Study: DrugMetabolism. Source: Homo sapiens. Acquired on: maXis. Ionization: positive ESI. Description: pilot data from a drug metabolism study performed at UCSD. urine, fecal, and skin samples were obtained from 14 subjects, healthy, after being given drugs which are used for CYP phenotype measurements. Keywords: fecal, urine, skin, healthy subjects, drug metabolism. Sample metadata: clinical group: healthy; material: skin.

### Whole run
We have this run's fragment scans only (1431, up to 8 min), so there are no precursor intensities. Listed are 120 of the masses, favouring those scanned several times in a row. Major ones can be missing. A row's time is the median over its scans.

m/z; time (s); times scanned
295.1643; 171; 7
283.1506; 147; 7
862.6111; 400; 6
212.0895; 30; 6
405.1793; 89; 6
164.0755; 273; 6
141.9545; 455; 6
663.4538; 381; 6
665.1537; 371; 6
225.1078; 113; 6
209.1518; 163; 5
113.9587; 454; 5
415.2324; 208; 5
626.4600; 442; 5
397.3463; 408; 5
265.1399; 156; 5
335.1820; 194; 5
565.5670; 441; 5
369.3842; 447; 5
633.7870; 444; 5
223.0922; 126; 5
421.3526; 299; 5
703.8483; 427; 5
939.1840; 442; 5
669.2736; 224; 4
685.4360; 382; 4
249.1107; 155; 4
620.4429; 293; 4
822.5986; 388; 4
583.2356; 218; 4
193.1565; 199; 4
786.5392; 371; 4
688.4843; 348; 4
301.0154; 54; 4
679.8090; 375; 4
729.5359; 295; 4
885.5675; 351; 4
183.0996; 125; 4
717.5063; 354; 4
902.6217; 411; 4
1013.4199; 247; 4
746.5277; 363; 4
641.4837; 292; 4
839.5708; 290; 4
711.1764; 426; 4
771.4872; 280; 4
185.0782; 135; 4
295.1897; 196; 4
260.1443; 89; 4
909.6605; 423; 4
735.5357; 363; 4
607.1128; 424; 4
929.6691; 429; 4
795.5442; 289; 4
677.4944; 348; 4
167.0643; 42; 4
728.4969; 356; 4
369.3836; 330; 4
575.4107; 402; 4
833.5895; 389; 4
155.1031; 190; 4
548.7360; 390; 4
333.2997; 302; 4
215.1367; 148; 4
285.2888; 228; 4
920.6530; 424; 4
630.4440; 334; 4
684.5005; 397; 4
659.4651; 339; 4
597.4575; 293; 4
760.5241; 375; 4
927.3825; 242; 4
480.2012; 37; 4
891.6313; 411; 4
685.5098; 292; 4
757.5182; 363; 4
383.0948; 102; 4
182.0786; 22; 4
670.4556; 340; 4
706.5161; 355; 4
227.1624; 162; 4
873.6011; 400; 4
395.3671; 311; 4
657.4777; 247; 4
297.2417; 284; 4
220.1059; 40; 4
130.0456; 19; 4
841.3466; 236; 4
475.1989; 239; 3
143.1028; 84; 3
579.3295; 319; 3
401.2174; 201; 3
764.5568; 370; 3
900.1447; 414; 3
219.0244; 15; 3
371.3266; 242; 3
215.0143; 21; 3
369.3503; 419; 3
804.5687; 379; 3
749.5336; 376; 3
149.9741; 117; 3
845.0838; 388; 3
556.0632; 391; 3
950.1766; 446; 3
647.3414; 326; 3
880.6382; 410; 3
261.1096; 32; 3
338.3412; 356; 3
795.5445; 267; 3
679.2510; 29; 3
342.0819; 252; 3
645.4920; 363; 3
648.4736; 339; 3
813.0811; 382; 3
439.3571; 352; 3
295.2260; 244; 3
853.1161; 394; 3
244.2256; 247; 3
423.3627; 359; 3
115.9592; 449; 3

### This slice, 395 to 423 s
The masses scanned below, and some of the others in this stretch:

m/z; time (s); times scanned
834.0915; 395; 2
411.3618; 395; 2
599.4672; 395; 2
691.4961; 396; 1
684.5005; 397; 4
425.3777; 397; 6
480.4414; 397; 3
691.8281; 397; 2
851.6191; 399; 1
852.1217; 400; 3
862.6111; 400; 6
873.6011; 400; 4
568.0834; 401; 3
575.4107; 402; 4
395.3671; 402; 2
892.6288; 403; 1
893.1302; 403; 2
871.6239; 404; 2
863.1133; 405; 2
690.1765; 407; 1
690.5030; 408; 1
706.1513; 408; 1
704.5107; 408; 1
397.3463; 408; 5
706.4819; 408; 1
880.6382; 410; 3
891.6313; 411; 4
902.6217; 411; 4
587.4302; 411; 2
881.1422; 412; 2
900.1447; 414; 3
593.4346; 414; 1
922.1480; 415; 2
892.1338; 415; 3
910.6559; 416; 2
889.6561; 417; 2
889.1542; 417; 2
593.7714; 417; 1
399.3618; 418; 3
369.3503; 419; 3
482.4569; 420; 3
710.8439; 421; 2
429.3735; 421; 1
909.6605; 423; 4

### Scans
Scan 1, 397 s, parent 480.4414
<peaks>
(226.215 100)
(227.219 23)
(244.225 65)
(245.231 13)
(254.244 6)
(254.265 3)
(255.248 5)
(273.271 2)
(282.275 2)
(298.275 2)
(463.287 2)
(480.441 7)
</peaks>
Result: Best ion formula, uncertain: C30H58NO3+. This scan alone may not settle the call.
Peak formulas, by exact mass:
m/z 226.215 C14H28NO+
m/z 244.225 C14H30NO2+
m/z 254.244 C16H32NO+
m/z 480.441 C30H58NO3+ (precursor)

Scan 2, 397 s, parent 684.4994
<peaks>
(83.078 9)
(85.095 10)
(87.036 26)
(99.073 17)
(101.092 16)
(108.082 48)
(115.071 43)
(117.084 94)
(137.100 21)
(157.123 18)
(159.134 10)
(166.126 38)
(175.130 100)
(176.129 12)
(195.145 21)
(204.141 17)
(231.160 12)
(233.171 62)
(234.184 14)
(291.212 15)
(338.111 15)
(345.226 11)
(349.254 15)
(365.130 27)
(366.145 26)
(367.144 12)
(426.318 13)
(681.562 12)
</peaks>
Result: Small ions: 157.123 C9H17O2+, 108.082 C7H10N+.

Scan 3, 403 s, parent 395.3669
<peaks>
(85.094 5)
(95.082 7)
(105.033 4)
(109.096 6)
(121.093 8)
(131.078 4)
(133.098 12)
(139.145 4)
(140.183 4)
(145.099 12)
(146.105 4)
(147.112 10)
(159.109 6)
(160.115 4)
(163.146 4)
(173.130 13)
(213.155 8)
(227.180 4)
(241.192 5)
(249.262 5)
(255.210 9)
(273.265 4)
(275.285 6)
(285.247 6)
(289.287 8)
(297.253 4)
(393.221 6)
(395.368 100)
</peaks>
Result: Best ion formula, uncertain: C29H47+. This scan alone may not settle the call.

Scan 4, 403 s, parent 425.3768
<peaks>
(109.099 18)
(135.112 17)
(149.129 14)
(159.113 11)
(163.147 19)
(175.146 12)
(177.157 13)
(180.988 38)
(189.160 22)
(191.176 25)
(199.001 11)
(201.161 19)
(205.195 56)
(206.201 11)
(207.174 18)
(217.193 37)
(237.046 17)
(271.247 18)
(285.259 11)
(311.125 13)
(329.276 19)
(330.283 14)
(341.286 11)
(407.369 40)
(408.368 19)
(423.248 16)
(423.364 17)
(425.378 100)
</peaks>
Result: Ion formula C30H49O+; adduct and structure open.

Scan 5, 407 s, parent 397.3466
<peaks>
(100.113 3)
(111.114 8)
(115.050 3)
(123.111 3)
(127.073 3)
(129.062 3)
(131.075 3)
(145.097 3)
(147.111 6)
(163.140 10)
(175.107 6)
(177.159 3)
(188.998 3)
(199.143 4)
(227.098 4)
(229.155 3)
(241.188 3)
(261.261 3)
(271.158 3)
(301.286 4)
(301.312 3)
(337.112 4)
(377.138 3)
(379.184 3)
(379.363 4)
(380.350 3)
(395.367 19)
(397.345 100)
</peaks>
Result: Best ion formula, uncertain: C28H45O+. This scan alone may not settle the call.

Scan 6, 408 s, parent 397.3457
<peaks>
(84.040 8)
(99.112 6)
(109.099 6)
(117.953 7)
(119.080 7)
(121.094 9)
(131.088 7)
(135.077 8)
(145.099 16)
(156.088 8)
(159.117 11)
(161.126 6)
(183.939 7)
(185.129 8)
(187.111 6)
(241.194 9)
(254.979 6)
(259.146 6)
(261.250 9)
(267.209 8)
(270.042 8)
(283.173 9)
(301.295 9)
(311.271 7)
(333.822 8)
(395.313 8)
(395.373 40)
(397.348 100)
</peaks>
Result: Best ion formula, uncertain: C28H45O+. This scan alone may not settle the call.

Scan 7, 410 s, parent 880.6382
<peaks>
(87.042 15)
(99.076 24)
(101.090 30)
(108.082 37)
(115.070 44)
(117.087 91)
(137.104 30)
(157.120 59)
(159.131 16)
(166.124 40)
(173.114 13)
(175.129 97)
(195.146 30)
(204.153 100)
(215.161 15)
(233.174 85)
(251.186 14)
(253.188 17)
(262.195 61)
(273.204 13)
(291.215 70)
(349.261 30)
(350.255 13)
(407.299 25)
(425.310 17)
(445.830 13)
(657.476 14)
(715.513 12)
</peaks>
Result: Small ions: 108.082 C7H10N+, 87.042 C4H7O2+.

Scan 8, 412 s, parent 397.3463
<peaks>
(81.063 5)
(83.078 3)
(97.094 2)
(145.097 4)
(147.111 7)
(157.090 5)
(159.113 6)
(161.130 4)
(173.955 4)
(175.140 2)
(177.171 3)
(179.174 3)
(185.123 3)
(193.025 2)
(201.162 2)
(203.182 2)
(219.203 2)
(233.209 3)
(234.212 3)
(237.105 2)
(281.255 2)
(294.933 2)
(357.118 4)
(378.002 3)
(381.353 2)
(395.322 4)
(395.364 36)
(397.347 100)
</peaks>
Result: Ion formula C28H45O+; adduct and structure open. This scan alone may not settle the call.

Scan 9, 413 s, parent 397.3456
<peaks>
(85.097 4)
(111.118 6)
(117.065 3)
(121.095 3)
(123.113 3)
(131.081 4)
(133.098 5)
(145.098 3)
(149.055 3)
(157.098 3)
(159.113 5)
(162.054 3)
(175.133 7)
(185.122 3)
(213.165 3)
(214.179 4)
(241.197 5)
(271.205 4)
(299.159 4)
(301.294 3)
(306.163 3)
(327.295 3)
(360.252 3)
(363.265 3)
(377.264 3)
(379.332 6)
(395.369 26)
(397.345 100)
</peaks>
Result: Best ion formula, uncertain: C28H45O+.

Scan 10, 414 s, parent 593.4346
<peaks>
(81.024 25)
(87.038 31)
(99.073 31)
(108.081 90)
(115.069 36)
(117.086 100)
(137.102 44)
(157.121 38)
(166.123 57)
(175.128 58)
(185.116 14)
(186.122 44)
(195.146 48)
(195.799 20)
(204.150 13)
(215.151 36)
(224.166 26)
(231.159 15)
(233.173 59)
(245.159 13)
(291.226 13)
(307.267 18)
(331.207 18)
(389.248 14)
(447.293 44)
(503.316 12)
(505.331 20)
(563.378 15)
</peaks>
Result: Small ions: 166.123 C10H16NO+, 108.081 C7H10N+.

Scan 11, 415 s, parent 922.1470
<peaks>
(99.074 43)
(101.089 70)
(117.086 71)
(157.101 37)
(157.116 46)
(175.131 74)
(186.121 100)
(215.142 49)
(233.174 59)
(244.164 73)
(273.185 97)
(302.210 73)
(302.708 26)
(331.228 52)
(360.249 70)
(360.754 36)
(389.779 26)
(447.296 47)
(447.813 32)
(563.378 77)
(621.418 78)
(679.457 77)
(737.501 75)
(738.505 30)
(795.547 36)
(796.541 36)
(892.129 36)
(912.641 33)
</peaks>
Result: Losses from the precursor: CH2O to 892.129. Small ions: 157.101 C12H13+.

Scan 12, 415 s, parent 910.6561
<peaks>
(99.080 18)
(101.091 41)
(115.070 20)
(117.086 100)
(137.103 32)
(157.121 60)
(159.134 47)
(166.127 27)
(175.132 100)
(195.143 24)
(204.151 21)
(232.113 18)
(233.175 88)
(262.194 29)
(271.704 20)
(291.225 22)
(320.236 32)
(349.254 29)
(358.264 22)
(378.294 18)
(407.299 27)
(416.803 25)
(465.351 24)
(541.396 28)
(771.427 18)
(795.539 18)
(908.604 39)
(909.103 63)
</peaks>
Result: Unassigned.

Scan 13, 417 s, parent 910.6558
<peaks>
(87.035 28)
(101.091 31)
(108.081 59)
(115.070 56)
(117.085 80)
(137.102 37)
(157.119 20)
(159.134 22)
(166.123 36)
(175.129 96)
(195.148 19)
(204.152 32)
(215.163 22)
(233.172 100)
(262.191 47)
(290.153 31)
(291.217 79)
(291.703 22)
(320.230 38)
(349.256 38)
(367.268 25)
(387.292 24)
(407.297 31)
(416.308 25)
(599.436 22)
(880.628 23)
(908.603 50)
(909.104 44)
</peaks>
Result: Small ions: 166.123 C10H16NO+, 108.081 C7H10N+.

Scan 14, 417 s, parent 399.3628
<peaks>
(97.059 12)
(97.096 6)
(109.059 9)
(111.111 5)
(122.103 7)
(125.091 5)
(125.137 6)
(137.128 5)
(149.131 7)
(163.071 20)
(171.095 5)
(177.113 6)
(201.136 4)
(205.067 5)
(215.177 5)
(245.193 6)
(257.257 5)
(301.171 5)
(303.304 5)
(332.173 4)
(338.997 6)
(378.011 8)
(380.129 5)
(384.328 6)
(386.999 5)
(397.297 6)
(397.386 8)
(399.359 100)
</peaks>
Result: Best ion formula, uncertain: C28H47O+. This scan alone may not settle the call.

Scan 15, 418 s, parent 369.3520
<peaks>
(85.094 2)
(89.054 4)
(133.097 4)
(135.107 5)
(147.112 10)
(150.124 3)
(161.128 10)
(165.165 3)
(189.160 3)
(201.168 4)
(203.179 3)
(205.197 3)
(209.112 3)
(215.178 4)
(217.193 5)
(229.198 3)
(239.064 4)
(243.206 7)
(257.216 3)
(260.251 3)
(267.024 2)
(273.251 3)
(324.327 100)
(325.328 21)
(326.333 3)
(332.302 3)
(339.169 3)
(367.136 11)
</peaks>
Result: Ion formula C27H45+; adduct and structure open. This scan alone may not settle the call.

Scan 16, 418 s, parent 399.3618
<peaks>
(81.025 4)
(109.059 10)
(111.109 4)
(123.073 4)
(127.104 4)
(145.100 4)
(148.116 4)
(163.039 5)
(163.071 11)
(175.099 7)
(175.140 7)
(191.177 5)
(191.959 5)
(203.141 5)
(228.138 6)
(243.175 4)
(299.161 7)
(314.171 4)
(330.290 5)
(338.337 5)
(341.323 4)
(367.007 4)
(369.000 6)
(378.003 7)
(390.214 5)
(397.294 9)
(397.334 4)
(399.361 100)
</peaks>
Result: Best ion formula, uncertain: C28H47O+. This scan alone may not settle the call.

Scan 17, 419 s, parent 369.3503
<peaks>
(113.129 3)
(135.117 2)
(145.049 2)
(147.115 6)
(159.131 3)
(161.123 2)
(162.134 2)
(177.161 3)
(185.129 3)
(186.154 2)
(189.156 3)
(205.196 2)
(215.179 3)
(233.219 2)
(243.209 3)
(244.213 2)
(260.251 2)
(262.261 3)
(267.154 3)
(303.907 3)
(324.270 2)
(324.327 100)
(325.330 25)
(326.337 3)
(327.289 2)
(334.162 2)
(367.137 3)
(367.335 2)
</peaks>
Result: Best ion formula, uncertain: C27H45+. This scan alone may not settle the call.

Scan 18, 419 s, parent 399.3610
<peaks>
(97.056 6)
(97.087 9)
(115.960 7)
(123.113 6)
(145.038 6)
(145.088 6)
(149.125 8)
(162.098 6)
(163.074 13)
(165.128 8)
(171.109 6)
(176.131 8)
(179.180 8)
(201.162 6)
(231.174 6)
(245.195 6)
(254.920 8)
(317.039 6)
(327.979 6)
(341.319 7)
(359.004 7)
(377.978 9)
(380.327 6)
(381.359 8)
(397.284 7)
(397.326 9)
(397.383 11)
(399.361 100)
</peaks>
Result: Best ion formula, uncertain: C28H47O+. This scan alone may not settle the call.

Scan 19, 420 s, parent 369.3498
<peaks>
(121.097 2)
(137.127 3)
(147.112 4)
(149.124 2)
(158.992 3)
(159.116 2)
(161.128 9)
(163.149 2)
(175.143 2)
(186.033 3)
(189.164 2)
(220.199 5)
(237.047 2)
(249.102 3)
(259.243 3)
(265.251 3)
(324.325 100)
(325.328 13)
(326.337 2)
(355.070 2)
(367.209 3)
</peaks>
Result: Best ion formula, uncertain: C27H45+. This scan alone may not settle the call.

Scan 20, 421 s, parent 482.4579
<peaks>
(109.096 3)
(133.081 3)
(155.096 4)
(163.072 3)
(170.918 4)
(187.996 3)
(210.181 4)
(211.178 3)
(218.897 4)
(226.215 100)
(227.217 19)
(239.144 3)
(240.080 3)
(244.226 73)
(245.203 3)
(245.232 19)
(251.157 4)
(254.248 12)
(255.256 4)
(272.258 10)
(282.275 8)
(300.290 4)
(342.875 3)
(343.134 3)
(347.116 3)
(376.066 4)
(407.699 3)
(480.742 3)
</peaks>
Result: Best ion formula, uncertain: C30H60NO3+.
Peak formulas, by exact mass:
m/z 226.215 C14H28NO+
m/z 244.226 C14H30NO2+
m/z 254.248 C16H32NO+
m/z 272.258 C16H34NO2+
m/z 282.275 C18H36NO+
m/z 300.290 C18H38NO2+
Chance of each structure for C30H59NO3 [M+H]+:
14% CCCCCCCCCCCCCCCC(=O)OCCNC(=O)CCCCCCCCCCC (in silico)
86% other

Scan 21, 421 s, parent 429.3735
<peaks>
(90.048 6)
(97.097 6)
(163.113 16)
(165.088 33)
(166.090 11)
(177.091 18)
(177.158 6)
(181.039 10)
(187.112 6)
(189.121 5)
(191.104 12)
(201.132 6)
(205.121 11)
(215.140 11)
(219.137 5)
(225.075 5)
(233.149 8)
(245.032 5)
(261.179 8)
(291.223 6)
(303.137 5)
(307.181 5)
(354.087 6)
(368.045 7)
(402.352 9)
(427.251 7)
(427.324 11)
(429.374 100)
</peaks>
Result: Best ion formula, uncertain: C29H49O2+.

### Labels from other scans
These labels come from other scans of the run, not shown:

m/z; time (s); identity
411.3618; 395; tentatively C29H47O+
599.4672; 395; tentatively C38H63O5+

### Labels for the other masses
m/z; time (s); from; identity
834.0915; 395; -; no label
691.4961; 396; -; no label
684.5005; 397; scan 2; no label
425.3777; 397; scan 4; probably C30H49O+
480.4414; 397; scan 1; tentatively C30H58NO3+
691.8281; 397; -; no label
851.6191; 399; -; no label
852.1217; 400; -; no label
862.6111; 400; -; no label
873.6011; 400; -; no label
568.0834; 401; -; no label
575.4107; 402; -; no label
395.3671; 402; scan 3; tentatively C29H47+
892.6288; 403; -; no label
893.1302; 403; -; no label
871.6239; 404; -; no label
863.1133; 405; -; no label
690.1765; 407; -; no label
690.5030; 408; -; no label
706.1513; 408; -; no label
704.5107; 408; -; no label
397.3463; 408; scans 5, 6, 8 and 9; tentatively C28H45O+
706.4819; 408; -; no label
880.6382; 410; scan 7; no label
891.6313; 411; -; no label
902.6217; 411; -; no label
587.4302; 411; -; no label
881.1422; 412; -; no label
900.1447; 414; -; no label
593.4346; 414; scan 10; no label
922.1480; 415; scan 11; no label
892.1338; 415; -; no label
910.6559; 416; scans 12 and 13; no label
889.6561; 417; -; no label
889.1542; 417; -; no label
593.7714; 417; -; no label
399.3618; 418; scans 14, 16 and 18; tentatively C28H47O+
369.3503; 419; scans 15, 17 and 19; probably C27H45+
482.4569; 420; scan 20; tentatively C30H60NO3+
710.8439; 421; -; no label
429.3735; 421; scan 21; tentatively C29H49O2+
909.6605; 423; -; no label